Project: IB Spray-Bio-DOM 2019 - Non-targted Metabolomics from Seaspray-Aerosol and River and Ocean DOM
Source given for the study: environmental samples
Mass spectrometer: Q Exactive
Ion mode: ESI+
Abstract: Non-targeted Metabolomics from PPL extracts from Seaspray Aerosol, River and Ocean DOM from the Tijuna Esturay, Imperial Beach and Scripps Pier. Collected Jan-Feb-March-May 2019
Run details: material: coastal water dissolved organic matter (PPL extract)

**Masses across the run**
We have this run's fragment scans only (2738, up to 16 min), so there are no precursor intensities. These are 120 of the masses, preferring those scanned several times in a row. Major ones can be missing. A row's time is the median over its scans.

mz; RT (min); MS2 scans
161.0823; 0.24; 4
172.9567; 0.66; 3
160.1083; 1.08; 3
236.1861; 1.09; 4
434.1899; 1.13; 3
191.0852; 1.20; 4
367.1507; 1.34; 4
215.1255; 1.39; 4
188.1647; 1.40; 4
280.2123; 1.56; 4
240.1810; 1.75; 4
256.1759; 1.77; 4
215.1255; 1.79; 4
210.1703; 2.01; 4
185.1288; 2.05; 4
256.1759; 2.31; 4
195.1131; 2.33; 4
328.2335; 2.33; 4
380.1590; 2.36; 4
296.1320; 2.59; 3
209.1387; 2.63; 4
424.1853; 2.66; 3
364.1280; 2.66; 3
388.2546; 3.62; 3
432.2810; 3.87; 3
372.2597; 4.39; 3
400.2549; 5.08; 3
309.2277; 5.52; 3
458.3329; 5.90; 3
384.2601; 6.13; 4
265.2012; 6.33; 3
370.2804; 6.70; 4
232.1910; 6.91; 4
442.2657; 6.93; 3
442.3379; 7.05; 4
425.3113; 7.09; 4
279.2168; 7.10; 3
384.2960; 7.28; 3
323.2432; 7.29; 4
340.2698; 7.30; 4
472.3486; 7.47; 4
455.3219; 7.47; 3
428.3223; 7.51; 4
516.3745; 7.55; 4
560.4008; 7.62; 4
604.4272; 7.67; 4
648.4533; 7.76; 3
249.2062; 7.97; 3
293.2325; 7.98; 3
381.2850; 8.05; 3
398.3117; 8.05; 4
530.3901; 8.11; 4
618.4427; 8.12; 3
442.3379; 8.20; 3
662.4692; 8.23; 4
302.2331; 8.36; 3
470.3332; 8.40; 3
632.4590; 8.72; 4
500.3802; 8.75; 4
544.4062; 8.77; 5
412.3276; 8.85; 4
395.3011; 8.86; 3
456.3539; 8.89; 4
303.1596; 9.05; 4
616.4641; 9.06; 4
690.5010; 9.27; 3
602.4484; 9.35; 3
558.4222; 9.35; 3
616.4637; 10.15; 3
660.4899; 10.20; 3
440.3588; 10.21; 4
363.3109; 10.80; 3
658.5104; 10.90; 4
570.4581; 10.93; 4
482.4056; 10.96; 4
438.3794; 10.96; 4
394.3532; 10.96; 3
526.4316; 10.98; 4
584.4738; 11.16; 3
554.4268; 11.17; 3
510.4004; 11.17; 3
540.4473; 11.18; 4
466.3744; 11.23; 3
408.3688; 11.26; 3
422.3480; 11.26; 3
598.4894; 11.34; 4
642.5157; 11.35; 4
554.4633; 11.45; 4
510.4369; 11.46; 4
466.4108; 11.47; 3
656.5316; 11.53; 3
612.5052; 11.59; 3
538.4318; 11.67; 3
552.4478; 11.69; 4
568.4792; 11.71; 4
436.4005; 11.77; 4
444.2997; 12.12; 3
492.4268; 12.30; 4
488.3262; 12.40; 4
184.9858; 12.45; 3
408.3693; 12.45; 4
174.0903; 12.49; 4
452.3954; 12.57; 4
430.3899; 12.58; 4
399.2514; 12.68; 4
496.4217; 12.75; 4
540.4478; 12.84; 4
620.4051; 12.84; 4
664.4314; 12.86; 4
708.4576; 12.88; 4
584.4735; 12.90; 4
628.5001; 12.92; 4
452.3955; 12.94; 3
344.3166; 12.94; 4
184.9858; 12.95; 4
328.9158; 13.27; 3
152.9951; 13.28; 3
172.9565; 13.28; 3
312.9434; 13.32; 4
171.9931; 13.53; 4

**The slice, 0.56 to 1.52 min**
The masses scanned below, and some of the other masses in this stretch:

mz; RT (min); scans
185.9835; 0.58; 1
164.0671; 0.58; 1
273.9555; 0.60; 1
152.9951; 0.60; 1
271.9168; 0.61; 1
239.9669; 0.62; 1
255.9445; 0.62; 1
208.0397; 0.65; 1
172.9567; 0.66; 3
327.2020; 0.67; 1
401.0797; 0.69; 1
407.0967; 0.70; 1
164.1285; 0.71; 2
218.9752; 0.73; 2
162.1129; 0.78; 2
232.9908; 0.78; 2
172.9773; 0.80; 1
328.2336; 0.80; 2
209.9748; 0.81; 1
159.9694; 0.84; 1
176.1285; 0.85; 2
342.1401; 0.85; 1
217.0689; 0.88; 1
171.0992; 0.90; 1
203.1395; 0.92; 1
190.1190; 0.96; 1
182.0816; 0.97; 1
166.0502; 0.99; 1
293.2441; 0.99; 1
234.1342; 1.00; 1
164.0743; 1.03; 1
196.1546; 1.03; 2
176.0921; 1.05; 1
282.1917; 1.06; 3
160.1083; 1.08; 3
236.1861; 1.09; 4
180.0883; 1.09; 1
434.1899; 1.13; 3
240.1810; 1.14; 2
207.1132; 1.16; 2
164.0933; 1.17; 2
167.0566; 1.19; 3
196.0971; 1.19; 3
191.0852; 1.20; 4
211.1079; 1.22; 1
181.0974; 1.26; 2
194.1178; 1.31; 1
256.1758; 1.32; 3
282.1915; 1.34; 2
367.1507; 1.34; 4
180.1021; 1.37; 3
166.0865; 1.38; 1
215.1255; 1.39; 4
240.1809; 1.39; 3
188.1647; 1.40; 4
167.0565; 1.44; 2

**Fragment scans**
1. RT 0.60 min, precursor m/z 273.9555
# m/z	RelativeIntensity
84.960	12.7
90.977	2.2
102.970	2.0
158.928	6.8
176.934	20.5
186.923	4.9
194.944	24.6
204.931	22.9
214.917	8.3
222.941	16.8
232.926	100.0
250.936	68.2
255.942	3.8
Likely inorganic or metal-containing ion. (p = 0.80)

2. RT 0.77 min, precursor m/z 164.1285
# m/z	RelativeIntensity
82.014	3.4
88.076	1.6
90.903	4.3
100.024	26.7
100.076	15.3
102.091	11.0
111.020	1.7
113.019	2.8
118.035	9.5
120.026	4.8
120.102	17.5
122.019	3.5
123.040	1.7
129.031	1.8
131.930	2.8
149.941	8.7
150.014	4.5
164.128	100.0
Ion C7H18NO3+, likely [M]+ of C7H18NO3; structure open.

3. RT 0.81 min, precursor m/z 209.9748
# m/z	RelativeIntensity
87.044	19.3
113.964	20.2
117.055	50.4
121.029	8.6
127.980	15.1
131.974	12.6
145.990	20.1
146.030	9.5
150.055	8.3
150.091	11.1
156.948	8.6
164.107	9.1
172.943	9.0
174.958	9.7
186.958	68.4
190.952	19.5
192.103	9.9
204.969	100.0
Formula: undetermined. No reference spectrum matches.

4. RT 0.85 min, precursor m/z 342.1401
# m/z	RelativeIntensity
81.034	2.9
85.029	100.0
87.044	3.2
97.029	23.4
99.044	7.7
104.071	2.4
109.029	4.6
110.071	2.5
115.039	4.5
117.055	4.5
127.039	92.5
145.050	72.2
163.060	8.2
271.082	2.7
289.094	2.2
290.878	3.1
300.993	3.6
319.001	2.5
Ion C12H24NO10+, likely [M+NH4]+ of C12H20O10; structure open. (p = 1.00).
Possible structures for C12H20O10 [M+NH4]+ (probability):
  bis-fructose 2',1:2,1'-dianhydride, OCC1OC2(COC3(CO2)OC(CO)C(O)C3O)C(O)C1O (0.11)
  OCC1OC(O)C(O)C(O)C1OC1OC2COC(C2O)C1O (0.10)
  OCC1OC2OCC3(OCC(O)C(O)C3O)OC2C(O)C1O (0.10)
  OCC1OC2OC3C(OC(CO)C(O)C3O)OC2C(O)C1O (0.10)
  OCC1OC2OCC3(OC(CO)C(O)C3O)OC2C(O)C1O (0.09)
  not listed (0.50)
Annotated peaks:
  163.060 = C6H11O5+
  145.050 = C6H9O4+
  127.039 = C6H7O3+
  117.055 = C5H9O3+
  115.039 = C5H7O3+
  109.029 = C6H5O2+
  99.044 = C5H7O2+
  97.029 = C5H5O2+
  85.029 = C4H5O2+

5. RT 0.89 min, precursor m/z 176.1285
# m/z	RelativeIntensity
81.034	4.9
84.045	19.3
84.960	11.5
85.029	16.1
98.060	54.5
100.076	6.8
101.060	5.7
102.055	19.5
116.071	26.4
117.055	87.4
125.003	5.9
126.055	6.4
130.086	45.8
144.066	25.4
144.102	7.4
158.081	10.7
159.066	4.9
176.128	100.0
Composition C8H18NO3+; not identified further. (p = 0.99).
Annotated peaks:
  176.128 = precursor
  144.102 = C7H14NO2+ (loss of CH4O)
  130.086 = C6H12NO2+ (loss of C2H6O)
  117.055 = C5H9O3+ (loss of C3H9N)
  116.071 = C5H10NO2+ (loss of C3H8O)
  102.055 = C4H8NO2+ (loss of C4H10O)
  101.060 = C5H9O2+ (loss of C3H9NO)
  100.076 = C5H10NO+ (loss of C3H8O2)
  98.060 = C5H8NO+
  85.029 = C4H5O2+
  84.045 = C4H6NO+
  81.034 = C5H5O+

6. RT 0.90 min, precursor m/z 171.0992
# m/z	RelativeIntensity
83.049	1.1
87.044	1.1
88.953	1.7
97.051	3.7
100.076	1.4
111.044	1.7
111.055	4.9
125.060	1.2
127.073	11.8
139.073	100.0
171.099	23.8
Ion C5H11N6O+, likely [M+H]+ of C5H10N6O; structure open. (p = 1.00). Likely class: Triazines.
Possible structures for C5H10N6O [M+H]+ (probability):
  2-N-(methoxymethyl)-1,3,5-triazine-2,4,6-triamine, COCNc1nc(N)nc(N)n1 (0.46)
  not listed (0.54)

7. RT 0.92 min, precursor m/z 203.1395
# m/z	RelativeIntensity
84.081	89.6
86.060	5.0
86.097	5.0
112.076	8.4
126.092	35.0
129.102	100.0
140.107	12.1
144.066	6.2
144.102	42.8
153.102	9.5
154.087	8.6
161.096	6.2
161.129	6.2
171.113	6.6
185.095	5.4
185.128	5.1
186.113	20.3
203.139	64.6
Ion C9H19N2O3+, likely [M+H]+ of C9H18N2O3; structure open. (p = 0.87). Likely class: Carboxylic acids and derivatives.
Possible structures for C9H18N2O3 [M+H]+ (probability):
  N(alpha)-acetyl-lysine methyl ester, COC(=O)C(CCCCN)NC(C)=O (0.47)
  not listed (0.53)
Annotated peaks:
  203.139 = precursor
  186.113 = C9H16NO3+ (loss of NH3)
  185.128 = C9H17N2O2+ (loss of H2O)
  171.113 = C8H15N2O2+ (loss of CH4O)
  161.129 = C7H17N2O2+ (loss of C2H2O)
  154.087 = C8H12NO2+
  153.102 = C8H13N2O+
  144.102 = C7H14NO2+ (loss of C2H5NO)
  144.066 = C6H10NO3+ (loss of C3H9N)
  140.107 = C8H14NO+ (loss of CH5NO2)
  129.102 = C6H13N2O+ (loss of C3H6O2)
  126.092 = C7H12NO+ (loss of C2H7NO2)
  112.076 = C6H10NO+ (loss of C3H9NO2)
  86.097 = C5H12N+
  86.060 = C4H8NO+
  84.081 = C5H10N+

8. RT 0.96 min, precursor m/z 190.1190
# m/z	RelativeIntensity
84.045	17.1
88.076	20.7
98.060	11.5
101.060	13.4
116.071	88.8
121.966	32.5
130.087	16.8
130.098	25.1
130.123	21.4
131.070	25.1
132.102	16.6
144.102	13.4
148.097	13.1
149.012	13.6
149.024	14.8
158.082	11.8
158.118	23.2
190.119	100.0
Ion C7H16N3O3+, likely [M+H]+ of C7H15N3O3; structure open. (p = 0.72).
Annotated peaks:
  190.119 = precursor
  148.097 = C6H14NO3+ (loss of CH2N2)
  132.102 = C6H14NO2+ (loss of CH2N2O)
  131.070 = C6H11O3+ (loss of CH5N3)
  130.098 = C5H12N3O+ (loss of C2H4O2)
  130.087 = C6H12NO2+ (loss of CH4N2O)
  116.071 = C5H10NO2+ (loss of C2H6N2O)
  101.060 = C5H9O2+ (loss of C2H7N3O)
  98.060 = C5H8NO+ (loss of C2H8N2O2)
  88.076 = C4H10NO+
  84.045 = C4H6NO+

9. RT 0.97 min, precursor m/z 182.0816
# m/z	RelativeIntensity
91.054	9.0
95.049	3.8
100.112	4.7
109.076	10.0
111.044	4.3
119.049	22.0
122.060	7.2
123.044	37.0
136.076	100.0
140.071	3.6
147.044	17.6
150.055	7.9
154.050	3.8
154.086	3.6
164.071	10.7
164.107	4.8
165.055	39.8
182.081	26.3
Composition C9H12NO3+; not identified further. (p = 1.00). Likely class: Carboxylic acids and derivatives.
Annotated peaks:
  182.081 = precursor
  165.055 = C9H9O3+ (loss of NH3)
  164.071 = C9H10NO2+ (loss of H2O)
  150.055 = C8H8NO2+ (loss of CH4O)
  147.044 = C9H7O2+ (loss of H2O + NH3)
  136.076 = C8H10NO+ (loss of CH2O2)
  123.044 = C7H7O2+ (loss of C2H5NO)
  122.060 = C7H8NO+ (loss of C2H4O2)
  119.049 = C8H7O+ (loss of CH5NO2)
  111.044 = C6H7O2+ (loss of C3H5NO)
  91.054 = C7H7+ (loss of C2H5NO3)

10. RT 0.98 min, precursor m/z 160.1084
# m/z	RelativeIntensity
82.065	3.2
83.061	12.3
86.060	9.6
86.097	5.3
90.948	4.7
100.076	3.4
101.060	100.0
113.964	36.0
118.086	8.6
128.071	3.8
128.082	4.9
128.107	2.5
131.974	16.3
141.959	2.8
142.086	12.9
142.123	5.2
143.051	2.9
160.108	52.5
Ion C6H14N3O2+, likely [M+H]+ of C6H13N3O2; structure open. (p = 0.96). Likely class: Carboxylic acids and derivatives.
Possible structures for C6H13N3O2 [M+H]+ (probability):
  Guanidinobutyric acid methyl ester, COC(=O)CCCNC(=N)N (0.36)
  delta-guanidinovaleric acid, N=C(N)NCCCCC(=O)O (0.07)
  not listed (0.57)
Annotated peaks:
  160.108 = precursor
  128.082 = C5H10N3O+ (loss of CH4O)
  118.086 = C5H12NO2+ (loss of CH2N2)
  101.060 = C5H9O2+ (loss of CH5N3)
  86.097 = C5H12N+ (loss of CH2N2O2)
  86.060 = C4H8NO+ (loss of C2H6N2O)
  83.061 = C4H7N2+ (loss of C2H7NO2)

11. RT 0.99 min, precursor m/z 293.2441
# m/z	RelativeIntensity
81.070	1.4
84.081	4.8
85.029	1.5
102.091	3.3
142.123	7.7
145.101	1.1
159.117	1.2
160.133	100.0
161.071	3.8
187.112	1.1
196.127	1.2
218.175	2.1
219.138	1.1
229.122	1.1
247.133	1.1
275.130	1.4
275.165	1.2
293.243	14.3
C14H32N2O4, seen as [M+H]+; assigned to Edetol, CC(O)CN(CCN(CC(C)O)CC(C)O)CC(C)O. (p = 0.92). Likely class: Organonitrogen compounds.
Possible structures for C14H32N2O4 [M+H]+ (probability):
  Edetol, CC(O)CN(CCN(CC(C)O)CC(C)O)CC(C)O (0.92)
  not listed (0.08)
Annotated peaks:
  293.243 = precursor
  160.133 = C8H18NO2+ (piece *CCN(CC(C)O)CC(C)O)
  142.123 = C8H16NO+
  84.081 = C5H10N+

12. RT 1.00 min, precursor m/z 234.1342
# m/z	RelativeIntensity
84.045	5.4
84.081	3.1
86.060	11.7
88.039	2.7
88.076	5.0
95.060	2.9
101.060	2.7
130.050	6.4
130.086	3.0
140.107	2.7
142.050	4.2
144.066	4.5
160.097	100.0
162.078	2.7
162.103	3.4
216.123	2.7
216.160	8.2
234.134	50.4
Ion C10H20NO5+, likely [M+H]+ of C10H19NO5; structure open. (p = 0.98).
Annotated peaks:
  234.134 = precursor
  160.097 = C7H14NO3+ (loss of C3H6O2)
  144.066 = C6H10NO3+ (loss of C4H10O2)
  130.050 = C5H8NO3+
  88.076 = C4H10NO+
  86.060 = C4H8NO+
  84.045 = C4H6NO+

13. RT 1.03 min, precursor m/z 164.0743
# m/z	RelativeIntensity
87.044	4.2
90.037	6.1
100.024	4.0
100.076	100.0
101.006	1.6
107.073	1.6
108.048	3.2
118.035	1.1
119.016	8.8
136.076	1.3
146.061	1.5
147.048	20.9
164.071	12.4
Composition C6H14NO2S+; not identified further. (p = 0.99).
Annotated peaks:
  147.048 = C6H11O2S+ (loss of NH3)
  119.016 = C4H7O2S+ (loss of C2H7N)
  100.076 = C5H10NO+ (loss of CH4OS)
  90.037 = C3H8NS+ (loss of C3H6O2)
  87.044 = C4H7O2+ (loss of C2H7NS)

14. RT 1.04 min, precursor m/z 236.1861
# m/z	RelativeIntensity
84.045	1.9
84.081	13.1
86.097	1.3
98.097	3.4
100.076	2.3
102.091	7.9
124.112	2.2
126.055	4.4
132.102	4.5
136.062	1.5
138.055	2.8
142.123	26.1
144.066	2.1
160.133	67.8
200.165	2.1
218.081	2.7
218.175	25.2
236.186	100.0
Ion C11H26NO4+, likely [M+H]+ of C11H25NO4; structure open. (p = 0.98). Likely class: Organooxygen compounds.
Annotated peaks:
  236.186 = precursor
  218.175 = C11H24NO3+ (loss of H2O)
  160.133 = C8H18NO2+ (loss of C3H8O2)
  142.123 = C8H16NO+
  132.102 = C6H14NO2+
  102.091 = C5H12NO+
  98.097 = C6H12N+
  84.081 = C5H10N+

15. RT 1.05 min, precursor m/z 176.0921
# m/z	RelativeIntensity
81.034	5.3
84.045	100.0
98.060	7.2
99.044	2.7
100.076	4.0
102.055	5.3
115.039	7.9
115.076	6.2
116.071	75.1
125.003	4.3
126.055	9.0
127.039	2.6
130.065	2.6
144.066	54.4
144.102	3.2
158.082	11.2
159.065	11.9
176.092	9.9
Tentatively dimethyl 2-aminopentanedioate, COC(=O)CCC(N)C(=O)OC (C7H13NO4, [M+H]+). (p = 0.69). Likely class: Carboxylic acids and derivatives.
Possible structures for C7H13NO4 [M+H]+ (probability):
  dimethyl 2-aminopentanedioate, COC(=O)CCC(N)C(=O)OC (0.69)
  not listed (0.31)
Annotated peaks:
  176.092 = precursor
  159.065 = C7H11O4+ (loss of NH3)
  158.082 = C7H12NO3+ (loss of H2O)
  144.066 = C6H10NO3+ (loss of CH4O)
  126.055 = C6H8NO2+
  116.071 = C5H10NO2+ (loss of C2H4O2)
  115.076 = C6H11O2+ (loss of CH3NO2)
  115.039 = C5H7O3+ (loss of C2H7NO)
  102.055 = C4H8NO2+ (loss of C3H6O2)
  100.076 = C5H10NO+ (loss of C2H4O3)
  98.060 = C5H8NO+ (loss of C2H6O3)
  84.045 = C4H6NO+ (loss of C3H8O3)
  81.034 = C5H5O+

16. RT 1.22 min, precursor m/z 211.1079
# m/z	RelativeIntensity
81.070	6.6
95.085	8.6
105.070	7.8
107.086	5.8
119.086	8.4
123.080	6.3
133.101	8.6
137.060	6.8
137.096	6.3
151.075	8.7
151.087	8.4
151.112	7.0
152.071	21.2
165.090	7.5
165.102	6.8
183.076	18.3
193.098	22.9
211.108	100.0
Composition C10H15N2O3+; not identified further. (p = 0.99).
Annotated peaks:
  211.108 = precursor
  193.098 = C10H13N2O2+ (loss of H2O)
  183.076 = C8H11N2O3+ (loss of C2H4)
  165.102 = C9H13N2O+ (loss of CH2O2)
  152.071 = C8H10NO2+ (loss of C2H5NO)
  151.087 = C8H11N2O+ (loss of C2H4O2)
  151.075 = C9H11O2+ (loss of CH4N2O)
  137.096 = C9H13O+ (loss of CH2N2O2)
  137.060 = C8H9O2+ (loss of C2H6N2O)
  123.080 = C8H11O+ (loss of C2H4N2O2)
  119.086 = C9H11+ (loss of CH4N2O3)
  107.086 = C8H11+
  105.070 = C8H9+
  95.085 = C7H11+
  81.070 = C6H9+

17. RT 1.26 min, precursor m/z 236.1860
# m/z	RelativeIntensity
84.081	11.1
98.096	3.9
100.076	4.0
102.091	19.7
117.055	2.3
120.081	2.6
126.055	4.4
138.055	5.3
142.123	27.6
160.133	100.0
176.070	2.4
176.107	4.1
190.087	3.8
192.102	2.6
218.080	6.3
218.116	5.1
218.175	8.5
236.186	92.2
Composition C11H26NO4+; not identified further. (p = 0.99). Likely class: Organooxygen compounds.
Annotated peaks:
  236.186 = precursor
  218.175 = C11H24NO3+ (loss of H2O)
  160.133 = C8H18NO2+ (loss of C3H8O2)
  142.123 = C8H16NO+
  102.091 = C5H12NO+
  84.081 = C5H10N+

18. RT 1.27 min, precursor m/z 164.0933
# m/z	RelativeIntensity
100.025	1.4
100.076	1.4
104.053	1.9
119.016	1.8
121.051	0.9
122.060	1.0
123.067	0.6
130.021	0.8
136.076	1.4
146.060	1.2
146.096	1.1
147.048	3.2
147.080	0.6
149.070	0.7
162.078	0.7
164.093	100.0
Best ion formula, uncertain: C7H10N5+. This scan alone may not settle the call.

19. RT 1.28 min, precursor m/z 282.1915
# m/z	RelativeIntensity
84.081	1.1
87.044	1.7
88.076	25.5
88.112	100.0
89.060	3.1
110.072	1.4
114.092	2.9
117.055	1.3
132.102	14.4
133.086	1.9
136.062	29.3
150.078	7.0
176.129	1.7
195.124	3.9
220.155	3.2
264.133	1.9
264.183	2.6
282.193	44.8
Best ion formula, uncertain: C12H28NO6+. (p = 0.80).
Annotated peaks:
  282.193 = precursor
  132.102 = C6H14NO2+
  88.112 = C5H14N+
  88.076 = C4H10NO+

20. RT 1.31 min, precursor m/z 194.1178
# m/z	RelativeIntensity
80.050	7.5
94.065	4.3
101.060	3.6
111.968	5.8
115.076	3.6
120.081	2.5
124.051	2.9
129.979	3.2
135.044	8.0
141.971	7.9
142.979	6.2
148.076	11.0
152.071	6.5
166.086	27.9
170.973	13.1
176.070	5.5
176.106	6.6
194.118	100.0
Composition C11H16NO2+; not identified further. (p = 0.99).
Annotated peaks:
  194.118 = precursor
  176.106 = C11H14NO+ (loss of H2O)
  166.086 = C9H12NO2+ (loss of C2H4)
  152.071 = C8H10NO2+ (loss of C3H6)
  148.076 = C9H10NO+ (loss of C2H6O)
  135.044 = C8H7O2+ (loss of C3H9N)
  120.081 = C8H10N+ (loss of C3H6O2)
  115.076 = C6H11O2+ (loss of C5H5N)
  101.060 = C5H9O2+ (loss of C6H7N)
  94.065 = C6H8N+
  80.050 = C5H6N+

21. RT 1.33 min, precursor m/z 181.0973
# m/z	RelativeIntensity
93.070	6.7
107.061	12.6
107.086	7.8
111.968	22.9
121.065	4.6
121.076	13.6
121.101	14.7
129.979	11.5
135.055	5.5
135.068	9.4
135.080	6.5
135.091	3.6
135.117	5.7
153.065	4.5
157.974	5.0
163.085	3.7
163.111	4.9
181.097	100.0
Composition C9H13N2O2+; not identified further. (p = 0.99).
Annotated peaks:
  181.097 = precursor
  153.065 = C7H9N2O2+ (loss of C2H4)
  135.091 = C8H11N2+ (loss of CH2O2)
  135.068 = C8H9NO+•
  135.055 = C7H7N2O+ (loss of C2H6O)
  121.076 = C7H9N2+ (loss of C2H4O2)
  121.065 = C8H9O+ (loss of CH4N2O)
  107.086 = C8H11+ (loss of CH2N2O2)
  107.061 = C6H7N2+ (loss of C3H6O2)
  93.070 = C7H9+ (loss of C2H4N2O2)

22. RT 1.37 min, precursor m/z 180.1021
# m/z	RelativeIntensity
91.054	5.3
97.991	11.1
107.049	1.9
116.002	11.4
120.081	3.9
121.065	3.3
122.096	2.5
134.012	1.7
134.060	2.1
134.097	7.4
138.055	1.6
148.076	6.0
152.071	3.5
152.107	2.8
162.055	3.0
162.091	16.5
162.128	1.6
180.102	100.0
Ion C10H14NO2+, likely [M+H]+ of C10H13NO2; structure open. (p = 0.91).
Possible structures for C10H13NO2 [M+H]+ (probability):
  fusaric acid, CCCCc1ccc(C(=O)O)nc1 (0.19)
  3-(5-ethyl-2-pyridinyl)propanoic acid, CCc1ccc(CCC(=O)O)nc1 (0.04)
  not listed (0.77)
Annotated peaks:
  180.102 = precursor
  162.091 = C10H12NO+ (loss of H2O)
  152.107 = C9H14NO+ (loss of CO)
  152.071 = C8H10NO2+ (loss of C2H4)
  148.076 = C9H10NO+ (loss of CH4O)
  138.055 = C7H8NO2+ (loss of C3H6)
  134.097 = C9H12N+ (loss of CH2O2)
  134.060 = C8H8NO+ (loss of C2H6O)
  122.096 = C8H12N+ (loss of C2H2O2)
  121.065 = C8H9O+ (loss of C2H5NO)
  120.081 = C8H10N+ (loss of C2H4O2)
  107.049 = C7H7O+ (loss of C3H7NO)
  91.054 = C7H7+ (loss of C3H7NO2)

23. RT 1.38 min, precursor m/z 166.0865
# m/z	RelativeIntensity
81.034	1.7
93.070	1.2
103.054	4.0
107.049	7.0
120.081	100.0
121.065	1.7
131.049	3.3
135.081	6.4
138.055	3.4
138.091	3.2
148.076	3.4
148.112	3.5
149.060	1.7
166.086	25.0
Composition C9H12NO2+; not identified further. (p = 1.00). Likely class: Carboxylic acids and derivatives.
Annotated peaks:
  166.086 = precursor
  120.081 = C8H10N+ (loss of CH2O2)
  107.049 = C7H7O+ (loss of C2H5NO)

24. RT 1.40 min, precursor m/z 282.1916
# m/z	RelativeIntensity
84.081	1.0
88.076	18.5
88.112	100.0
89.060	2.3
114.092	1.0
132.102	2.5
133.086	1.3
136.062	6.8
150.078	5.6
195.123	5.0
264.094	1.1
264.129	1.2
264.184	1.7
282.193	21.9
Best ion formula, uncertain: C12H28NO6+. (p = 0.80).
Annotated peaks:
  282.193 = precursor
  195.123 = C8H19O5+ (loss of C4H9NO)
  88.112 = C5H14N+
  88.076 = C4H10NO+

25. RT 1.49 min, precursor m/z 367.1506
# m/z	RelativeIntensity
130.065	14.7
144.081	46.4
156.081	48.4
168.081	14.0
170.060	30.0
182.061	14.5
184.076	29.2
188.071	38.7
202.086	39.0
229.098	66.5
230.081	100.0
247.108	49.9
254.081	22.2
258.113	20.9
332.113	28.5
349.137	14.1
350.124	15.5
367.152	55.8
Formula C17H22N2O7, ion [M+H]+. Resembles 1-beta-D-Glucopyranosyl-L-tryptophan (NC(Cc1cn(C2OC(CO)C(O)C(O)C2O)c2ccccc12)C(=O)O) but not peak for peak; possibly an isomer. Class: Nucleosides, nucleotides, and analogues > Nucleoside and nucleotide analogues.
Annotated peaks:
  367.152 = precursor
  332.113 = C17H18NO6+ (loss of H2O + NH3)
  258.113 = C15H16NO3+
  230.081 = C13H12NO3+
  229.098 = C13H13N2O2+
  202.086 = C12H12NO2+
  188.071 = C11H10NO2+
  184.076 = C12H10NO+
  182.061 = C12H8NO+
  170.060 = C11H8NO+
  168.081 = C12H10N+
  156.081 = C11H10N+
  144.081 = C10H10N+
  130.065 = C9H8N+

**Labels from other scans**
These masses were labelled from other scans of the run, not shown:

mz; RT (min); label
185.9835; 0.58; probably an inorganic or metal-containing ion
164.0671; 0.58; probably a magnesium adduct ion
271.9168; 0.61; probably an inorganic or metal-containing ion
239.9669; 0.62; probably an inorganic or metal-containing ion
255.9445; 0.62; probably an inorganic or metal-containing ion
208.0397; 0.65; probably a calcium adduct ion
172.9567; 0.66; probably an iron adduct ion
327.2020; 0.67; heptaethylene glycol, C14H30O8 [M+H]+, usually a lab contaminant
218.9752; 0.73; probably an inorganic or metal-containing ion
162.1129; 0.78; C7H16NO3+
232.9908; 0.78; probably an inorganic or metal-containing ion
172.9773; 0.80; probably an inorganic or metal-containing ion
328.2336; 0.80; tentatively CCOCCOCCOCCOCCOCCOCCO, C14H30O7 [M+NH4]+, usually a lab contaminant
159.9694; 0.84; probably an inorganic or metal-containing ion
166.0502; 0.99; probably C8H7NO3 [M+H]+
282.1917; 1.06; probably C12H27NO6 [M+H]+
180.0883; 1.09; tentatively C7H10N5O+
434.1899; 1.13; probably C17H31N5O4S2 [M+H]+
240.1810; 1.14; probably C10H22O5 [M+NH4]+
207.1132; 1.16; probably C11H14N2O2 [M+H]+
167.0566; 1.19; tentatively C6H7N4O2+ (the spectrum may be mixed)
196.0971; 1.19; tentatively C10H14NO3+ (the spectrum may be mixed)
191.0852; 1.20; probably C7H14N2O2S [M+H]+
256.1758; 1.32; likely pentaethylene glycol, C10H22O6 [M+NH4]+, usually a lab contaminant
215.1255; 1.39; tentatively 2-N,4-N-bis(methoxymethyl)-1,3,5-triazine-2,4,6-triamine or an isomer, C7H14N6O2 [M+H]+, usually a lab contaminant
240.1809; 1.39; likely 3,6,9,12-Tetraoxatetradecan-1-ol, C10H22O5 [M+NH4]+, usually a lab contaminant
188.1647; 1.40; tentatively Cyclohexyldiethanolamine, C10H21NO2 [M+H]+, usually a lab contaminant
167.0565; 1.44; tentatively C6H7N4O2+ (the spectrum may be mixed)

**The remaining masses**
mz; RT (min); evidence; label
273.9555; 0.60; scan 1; probably an inorganic or metal-containing ion
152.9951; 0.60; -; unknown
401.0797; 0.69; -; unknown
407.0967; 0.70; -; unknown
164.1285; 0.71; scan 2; probably C7H18NO3 [M]+
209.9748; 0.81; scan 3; unknown
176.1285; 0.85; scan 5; C8H18NO3+
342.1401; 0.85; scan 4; probably C12H20O10 [M+NH4]+
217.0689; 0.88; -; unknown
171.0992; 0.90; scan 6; probably C5H10N6O [M+H]+
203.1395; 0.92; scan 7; probably C9H18N2O3 [M+H]+
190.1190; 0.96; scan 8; probably C7H15N3O3 [M+H]+
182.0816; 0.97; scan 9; C9H12NO3+
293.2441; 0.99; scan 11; Edetol, C14H32N2O4 [M+H]+, usually a lab contaminant
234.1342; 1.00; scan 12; probably C10H19NO5 [M+H]+
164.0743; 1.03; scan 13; C6H14NO2S+
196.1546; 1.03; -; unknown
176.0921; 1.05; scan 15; tentatively dimethyl 2-aminopentanedioate, C7H13NO4 [M+H]+
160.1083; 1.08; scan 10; probably C6H13N3O2 [M+H]+
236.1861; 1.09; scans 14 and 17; probably C11H25NO4 [M+H]+
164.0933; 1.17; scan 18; tentatively C7H10N5+
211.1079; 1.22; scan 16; C10H15N2O3+
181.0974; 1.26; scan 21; C9H13N2O2+
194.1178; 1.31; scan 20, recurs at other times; C11H16NO2+ (perhaps background, or a peak's tail)
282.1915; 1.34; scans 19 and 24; tentatively C12H28NO6+
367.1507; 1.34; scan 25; tentatively 1-beta-D-Glucopyranosyl-L-tryptophan or an isomer, C17H22N2O7 [M+H]+
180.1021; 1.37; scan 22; probably C10H13NO2 [M+H]+
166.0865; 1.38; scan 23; C9H12NO2+